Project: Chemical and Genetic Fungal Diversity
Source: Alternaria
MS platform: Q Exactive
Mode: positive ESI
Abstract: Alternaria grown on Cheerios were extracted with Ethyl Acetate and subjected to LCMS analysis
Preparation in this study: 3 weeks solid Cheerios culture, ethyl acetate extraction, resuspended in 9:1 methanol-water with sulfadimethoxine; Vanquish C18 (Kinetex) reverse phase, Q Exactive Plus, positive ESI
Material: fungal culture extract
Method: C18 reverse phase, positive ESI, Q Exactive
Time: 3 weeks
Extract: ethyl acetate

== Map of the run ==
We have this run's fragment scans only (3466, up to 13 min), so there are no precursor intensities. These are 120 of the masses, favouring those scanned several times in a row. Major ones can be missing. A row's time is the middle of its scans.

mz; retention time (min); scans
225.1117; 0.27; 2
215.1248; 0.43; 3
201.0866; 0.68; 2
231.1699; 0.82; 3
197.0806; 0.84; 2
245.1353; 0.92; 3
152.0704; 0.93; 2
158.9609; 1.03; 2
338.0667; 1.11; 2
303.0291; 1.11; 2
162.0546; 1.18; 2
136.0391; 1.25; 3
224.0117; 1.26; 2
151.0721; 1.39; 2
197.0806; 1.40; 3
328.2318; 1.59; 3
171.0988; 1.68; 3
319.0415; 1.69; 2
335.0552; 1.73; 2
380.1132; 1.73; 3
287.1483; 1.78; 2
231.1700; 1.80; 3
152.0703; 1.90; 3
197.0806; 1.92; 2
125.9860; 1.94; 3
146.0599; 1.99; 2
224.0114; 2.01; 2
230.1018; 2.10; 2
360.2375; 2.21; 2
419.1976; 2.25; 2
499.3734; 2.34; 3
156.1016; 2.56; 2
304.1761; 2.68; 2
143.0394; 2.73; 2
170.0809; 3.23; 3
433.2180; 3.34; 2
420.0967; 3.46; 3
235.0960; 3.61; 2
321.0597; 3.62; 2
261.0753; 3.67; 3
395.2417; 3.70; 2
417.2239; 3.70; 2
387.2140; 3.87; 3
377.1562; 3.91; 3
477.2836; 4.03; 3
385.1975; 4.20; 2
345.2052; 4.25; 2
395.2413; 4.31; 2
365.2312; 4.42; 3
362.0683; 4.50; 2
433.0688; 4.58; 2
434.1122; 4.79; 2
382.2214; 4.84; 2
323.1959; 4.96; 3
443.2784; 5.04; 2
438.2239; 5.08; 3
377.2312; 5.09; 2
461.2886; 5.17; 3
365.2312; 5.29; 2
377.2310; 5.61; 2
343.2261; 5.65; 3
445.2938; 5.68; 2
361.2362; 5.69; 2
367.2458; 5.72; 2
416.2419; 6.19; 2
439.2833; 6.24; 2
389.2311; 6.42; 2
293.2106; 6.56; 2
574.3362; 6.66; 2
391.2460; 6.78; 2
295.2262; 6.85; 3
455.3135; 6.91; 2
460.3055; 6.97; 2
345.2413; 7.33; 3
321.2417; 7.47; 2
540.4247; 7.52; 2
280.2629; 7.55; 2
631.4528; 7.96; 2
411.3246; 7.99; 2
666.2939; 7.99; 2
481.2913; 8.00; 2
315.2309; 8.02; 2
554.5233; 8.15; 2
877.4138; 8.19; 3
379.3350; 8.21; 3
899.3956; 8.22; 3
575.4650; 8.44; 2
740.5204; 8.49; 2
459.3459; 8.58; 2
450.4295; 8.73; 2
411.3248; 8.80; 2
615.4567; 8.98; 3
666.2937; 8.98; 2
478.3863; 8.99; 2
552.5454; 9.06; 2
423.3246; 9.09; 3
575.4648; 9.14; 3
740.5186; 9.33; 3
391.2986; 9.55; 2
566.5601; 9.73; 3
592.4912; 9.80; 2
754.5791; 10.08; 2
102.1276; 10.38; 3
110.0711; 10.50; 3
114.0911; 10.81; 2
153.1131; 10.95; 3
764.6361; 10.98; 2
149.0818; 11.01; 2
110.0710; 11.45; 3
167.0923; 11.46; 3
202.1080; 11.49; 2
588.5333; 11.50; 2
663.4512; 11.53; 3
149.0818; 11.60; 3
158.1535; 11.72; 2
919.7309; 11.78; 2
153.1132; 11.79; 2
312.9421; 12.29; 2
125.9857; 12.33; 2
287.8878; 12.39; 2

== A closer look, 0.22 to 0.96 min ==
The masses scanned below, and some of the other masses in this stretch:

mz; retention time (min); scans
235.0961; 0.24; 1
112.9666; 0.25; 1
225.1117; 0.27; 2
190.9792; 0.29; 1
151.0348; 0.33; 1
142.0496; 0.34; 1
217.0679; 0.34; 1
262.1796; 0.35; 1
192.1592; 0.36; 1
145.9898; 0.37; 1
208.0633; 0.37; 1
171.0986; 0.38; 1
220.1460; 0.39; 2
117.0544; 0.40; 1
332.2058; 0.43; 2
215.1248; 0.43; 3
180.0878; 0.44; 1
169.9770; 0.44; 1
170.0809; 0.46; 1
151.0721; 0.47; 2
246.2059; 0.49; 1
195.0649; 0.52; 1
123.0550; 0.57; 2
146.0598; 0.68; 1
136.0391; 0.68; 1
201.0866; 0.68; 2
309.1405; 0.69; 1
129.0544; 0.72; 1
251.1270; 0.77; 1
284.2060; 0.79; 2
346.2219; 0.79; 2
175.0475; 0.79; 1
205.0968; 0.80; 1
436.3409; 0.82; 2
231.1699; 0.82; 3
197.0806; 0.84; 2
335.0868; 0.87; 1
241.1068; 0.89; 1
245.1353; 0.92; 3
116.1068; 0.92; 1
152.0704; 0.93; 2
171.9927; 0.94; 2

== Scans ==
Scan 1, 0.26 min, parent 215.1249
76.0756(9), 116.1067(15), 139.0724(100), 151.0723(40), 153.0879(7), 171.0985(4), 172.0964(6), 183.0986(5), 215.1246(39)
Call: [M+H]+ of C7H14N6O2; best candidate, uncertain: 2-N,4-N-bis(methoxymethyl)-1,3,5-triazine-2,4,6-triamine, COCNc1nc(N)nc(NCOC)n1. Confidence 0.67. Class: Triazines.
Chance of each structure for C7H14N6O2 [M+H]+: 2-N,4-N-bis(methoxymethyl)-1,3,5-triazine-2,4,6-triamine, COCNc1nc(N)nc(NCOC)n1 0.67 | 2-N,2-N-bis(methoxymethyl)-1,3,5-triazine-2,4,6-triamine, COCN(COC)c1nc(N)nc(N)n1 0.10 | none of these 0.23
Peak assignments: 76.0756 C3H10NO+ | 183.0986 C6H11N6O+ (loss of CH4O) | 215.1246 C7H15N6O2+ precursor

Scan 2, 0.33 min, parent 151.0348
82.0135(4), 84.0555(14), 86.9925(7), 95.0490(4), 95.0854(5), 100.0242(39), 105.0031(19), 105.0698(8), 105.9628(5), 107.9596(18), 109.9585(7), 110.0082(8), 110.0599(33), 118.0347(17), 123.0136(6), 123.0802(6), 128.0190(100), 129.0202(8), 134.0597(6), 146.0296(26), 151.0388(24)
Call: Reads as magnesium adduct ion (MgC5H7N2O2+). This scan alone may not settle the call. Confidence 0.77.

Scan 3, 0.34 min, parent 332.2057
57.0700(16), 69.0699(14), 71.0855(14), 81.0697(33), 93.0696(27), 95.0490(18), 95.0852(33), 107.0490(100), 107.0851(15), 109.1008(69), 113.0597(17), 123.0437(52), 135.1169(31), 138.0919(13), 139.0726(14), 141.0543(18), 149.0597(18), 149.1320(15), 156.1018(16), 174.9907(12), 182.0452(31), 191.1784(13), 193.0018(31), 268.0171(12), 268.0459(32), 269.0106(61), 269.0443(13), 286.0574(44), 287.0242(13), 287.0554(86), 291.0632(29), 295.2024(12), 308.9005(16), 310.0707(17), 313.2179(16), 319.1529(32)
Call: Tentative composition C16H30NO6+. This scan alone may not settle the call. Confidence 0.79.
Peak assignments: 57.0700 C4H9+ | 69.0699 C5H9+ | 71.0855 C5H11+ | 81.0697 C6H9+ | 93.0696 C7H9+ | 95.0490 C6H7O+ | 95.0852 C7H11+ | 107.0490 C7H7O+ | 107.0851 C8H11+ | 109.1008 C8H13+ | 113.0597 C6H9O2+ | 123.0437 C7H7O2+ | 135.1169 C10H15+ | 141.0543 C7H9O3+ | 149.0597 C9H9O2+ | 149.1320 C11H17+ | 156.1018 C8H14NO2+ | 182.0452 C8H8NO4+ | 191.1784 C14H23+

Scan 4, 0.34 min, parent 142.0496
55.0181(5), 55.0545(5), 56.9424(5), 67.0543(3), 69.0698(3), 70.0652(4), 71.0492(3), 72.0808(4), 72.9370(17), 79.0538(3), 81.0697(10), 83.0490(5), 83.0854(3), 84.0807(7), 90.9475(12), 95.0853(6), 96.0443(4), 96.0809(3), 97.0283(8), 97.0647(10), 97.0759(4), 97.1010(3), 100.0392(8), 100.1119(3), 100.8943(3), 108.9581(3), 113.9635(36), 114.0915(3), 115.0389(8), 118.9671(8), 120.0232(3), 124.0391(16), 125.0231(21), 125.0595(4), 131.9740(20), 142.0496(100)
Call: The ion is C6H8NO3+. This scan alone may not settle the call.

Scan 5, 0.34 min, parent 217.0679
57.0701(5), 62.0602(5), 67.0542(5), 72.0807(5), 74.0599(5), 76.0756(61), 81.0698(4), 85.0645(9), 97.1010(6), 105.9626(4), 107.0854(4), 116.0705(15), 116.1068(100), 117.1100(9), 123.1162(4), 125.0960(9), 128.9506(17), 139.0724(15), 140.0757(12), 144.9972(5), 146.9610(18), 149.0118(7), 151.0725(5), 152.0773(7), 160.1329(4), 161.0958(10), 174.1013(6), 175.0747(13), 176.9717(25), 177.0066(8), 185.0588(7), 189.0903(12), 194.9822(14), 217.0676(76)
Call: Tentative composition C7H14NaO6+. This scan alone may not settle the call.

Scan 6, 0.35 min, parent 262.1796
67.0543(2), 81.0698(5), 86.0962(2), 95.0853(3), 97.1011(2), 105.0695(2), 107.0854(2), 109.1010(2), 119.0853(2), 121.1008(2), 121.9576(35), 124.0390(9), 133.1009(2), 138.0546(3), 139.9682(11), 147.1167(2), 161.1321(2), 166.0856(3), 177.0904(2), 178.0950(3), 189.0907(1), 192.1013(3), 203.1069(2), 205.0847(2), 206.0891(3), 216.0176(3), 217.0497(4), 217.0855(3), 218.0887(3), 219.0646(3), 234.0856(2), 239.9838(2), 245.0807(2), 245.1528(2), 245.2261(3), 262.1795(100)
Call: The ion is C16H24NO2+. This scan alone may not settle the call.

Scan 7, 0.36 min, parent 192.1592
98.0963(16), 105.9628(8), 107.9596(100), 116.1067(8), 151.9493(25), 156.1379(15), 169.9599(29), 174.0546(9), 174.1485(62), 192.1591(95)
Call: C9H22NO3+; most likely C9H21NO3 as [M+H]+. No structure assigned.

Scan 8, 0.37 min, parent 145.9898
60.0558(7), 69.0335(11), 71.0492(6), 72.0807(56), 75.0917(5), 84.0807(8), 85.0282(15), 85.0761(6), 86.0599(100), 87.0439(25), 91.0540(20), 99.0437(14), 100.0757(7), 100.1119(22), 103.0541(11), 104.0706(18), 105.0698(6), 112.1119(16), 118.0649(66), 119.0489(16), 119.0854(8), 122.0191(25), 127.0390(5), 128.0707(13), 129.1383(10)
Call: No confident formula. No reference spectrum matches.

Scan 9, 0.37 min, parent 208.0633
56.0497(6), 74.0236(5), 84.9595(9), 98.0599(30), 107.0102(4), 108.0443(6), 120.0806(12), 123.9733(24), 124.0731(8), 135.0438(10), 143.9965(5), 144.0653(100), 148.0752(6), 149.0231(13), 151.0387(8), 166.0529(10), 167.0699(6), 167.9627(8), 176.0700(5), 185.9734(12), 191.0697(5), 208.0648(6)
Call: C7H14NO4S+; most likely C7H13NO4S as [M+H]+. No structure assigned. This scan alone may not settle the call. Confidence 0.91.
Peak assignments: 56.0497 C3H6N+ | 74.0236 C2H4NO2+ | 98.0599 C5H8NO+ | 108.0443 C6H6NO+ | 144.0653 C6H10NO3+ (loss of CH4OS) | 166.0529 C5H12NO3S+ (loss of C2H2O) | 208.0648 C7H14NO4S+ precursor

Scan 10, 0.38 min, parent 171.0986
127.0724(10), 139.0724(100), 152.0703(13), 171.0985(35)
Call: [M+H]+ of C5H10N6O, probably 2-N-(methoxymethyl)-1,3,5-triazine-2,4,6-triamine, COCNc1nc(N)nc(N)n1. Confidence 0.73.
Chance of each structure for C5H10N6O [M+H]+: 2-N-(methoxymethyl)-1,3,5-triazine-2,4,6-triamine, COCNc1nc(N)nc(N)n1 0.73 | none of these 0.27

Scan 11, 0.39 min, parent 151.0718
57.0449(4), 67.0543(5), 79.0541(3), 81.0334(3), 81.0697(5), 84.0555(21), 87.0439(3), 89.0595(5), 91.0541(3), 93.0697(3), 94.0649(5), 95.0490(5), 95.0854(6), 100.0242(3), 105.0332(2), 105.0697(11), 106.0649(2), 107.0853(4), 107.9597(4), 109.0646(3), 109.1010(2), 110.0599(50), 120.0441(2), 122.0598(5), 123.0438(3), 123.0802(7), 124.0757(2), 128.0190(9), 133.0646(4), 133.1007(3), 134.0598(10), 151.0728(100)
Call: Fragments with one fitting formula: 122.0598 C7H8NO+, 95.0854 C7H11+, 89.0595 C4H9O2+, 87.0439 C4H7O2+, 84.0555 C3H6N3+, 81.0697 C6H9+, 67.0543 C5H7+, 57.0449 C2H5N2+. No confident formula. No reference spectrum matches.

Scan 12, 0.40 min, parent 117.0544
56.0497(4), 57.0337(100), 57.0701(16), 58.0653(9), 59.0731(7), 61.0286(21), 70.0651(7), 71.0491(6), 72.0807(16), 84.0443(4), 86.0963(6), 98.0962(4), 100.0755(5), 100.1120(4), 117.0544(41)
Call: C5H9O3+; most likely C5H8O3 as [M+H]+. No structure assigned. Confidence 0.84.
Peak assignments: 57.0337 C3H5O+ (loss of C2H4O2) | 61.0286 C2H5O2+ (loss of C3H4O) | 71.0491 C4H7O+ (loss of CH2O2) | 117.0544 C5H9O3+ precursor

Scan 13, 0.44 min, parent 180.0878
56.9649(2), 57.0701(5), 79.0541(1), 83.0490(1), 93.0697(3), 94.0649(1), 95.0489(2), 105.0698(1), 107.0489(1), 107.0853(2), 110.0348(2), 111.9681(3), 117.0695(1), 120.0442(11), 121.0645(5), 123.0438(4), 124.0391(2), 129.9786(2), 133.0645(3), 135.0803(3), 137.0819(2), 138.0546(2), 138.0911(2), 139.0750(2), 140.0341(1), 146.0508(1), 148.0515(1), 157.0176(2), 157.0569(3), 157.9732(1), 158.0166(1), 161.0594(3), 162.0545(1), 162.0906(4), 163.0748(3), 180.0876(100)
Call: Neutral losses: HNCO to 137.0819. Fragments with one fitting formula: 139.0750 C8H11O2+, 138.0911 C8H12NO+, 138.0546 C7H8NO2+, 137.0819 C6H9N4+, 135.0803 C9H11O+, 124.0391 C6H6NO2+, 123.0438 C7H7O2+, 121.0645 C8H9O+, 110.0348 C4H4N3O+, 107.0853 C8H11+, 107.0489 C7H7O+, 105.0698 C8H9+. No confident formula. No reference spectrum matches.

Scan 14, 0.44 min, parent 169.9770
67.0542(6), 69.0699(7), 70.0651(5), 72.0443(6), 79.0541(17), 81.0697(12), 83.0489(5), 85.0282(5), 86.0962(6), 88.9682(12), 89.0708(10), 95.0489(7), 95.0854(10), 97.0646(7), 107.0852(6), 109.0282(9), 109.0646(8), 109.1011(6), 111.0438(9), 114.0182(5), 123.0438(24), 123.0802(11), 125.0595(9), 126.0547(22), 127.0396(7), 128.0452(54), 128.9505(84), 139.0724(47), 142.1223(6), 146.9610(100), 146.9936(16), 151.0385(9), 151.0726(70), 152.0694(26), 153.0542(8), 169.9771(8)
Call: Reads as iron adduct ion (FeC4H6N2O2+). This scan alone may not settle the call. Confidence 0.86.

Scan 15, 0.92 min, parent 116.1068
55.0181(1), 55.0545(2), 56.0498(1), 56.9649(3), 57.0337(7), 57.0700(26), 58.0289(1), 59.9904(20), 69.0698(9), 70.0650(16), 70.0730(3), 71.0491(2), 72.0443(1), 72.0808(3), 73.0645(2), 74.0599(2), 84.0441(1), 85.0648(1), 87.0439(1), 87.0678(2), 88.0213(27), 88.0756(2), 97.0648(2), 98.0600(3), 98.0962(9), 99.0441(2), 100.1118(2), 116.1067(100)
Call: The ion is C6H14NO+. Confidence 1.00.
Peak assignments: 55.0181 C3H3O+ | 55.0545 C4H7+ (loss of C2H7NO) | 56.0498 C3H6N+ (loss of C3H8O) | 57.0337 C3H5O+ (loss of C3H9N) | 57.0700 C4H9+ (loss of C2H5NO) | 58.0289 C2H4NO+ (loss of C4H10) | 69.0698 C5H9+ (loss of CH5NO) | 70.0650 C4H8N+ (loss of C2H6O) | 71.0491 C4H7O+ (loss of C2H7N) | 72.0443 C3H6NO+ (loss of C3H8) | 72.0808 C4H10N+ (loss of C2H4O) | 73.0645 C4H9O+ (loss of C2H5N) | 74.0599 C3H8NO+ (loss of C3H6) | 85.0648 C5H9O+ (loss of CH5N) | 88.0756 C4H10NO+ (loss of C2H4) | 98.0962 C6H12N+ (loss of H2O) | 116.1067 C6H14NO+ precursor

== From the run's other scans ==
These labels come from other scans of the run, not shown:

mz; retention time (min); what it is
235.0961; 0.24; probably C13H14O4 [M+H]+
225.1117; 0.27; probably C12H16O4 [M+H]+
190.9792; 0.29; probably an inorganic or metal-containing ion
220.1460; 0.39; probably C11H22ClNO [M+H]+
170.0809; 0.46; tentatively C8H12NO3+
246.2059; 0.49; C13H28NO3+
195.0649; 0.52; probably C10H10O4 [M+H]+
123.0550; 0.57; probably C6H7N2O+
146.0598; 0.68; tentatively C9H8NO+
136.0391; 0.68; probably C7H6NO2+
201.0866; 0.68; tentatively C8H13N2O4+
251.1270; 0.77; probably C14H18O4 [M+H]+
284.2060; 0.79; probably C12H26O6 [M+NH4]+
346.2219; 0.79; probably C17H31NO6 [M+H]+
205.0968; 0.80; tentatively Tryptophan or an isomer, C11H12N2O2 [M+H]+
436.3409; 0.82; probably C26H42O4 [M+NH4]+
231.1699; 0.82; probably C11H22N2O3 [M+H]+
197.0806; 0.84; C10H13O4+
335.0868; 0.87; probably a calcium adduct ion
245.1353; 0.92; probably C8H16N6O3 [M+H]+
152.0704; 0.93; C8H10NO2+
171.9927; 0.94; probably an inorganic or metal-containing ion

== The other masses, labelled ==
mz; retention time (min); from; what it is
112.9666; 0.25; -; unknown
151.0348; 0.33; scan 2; probably a magnesium adduct ion
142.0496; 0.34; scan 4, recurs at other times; probably C6H8NO3+ (perhaps background, or a peak's tail)
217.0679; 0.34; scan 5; tentatively C7H14NaO6+
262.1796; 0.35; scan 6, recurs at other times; probably C16H24NO2+ (perhaps background, or a peak's tail)
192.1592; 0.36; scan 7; probably C9H21NO3 [M+H]+
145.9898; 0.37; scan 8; unknown
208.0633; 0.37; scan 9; probably C7H13NO4S [M+H]+
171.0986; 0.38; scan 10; likely 2-N-(methoxymethyl)-1,3,5-triazine-2,4,6-triamine, C5H10N6O [M+H]+
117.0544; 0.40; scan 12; probably C5H8O3 [M+H]+
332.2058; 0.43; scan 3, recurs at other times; tentatively C16H30NO6+ (perhaps background, or a peak's tail)
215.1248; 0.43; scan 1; tentatively 2-N,4-N-bis(methoxymethyl)-1,3,5-triazine-2,4,6-triamine, C7H14N6O2 [M+H]+, usually a lab contaminant
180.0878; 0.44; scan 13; unknown
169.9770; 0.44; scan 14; probably an iron adduct ion
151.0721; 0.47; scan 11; unknown
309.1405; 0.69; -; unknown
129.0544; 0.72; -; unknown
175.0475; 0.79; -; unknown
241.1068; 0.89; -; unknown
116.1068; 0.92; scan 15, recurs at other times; C6H14NO+ (perhaps background, or a peak's tail)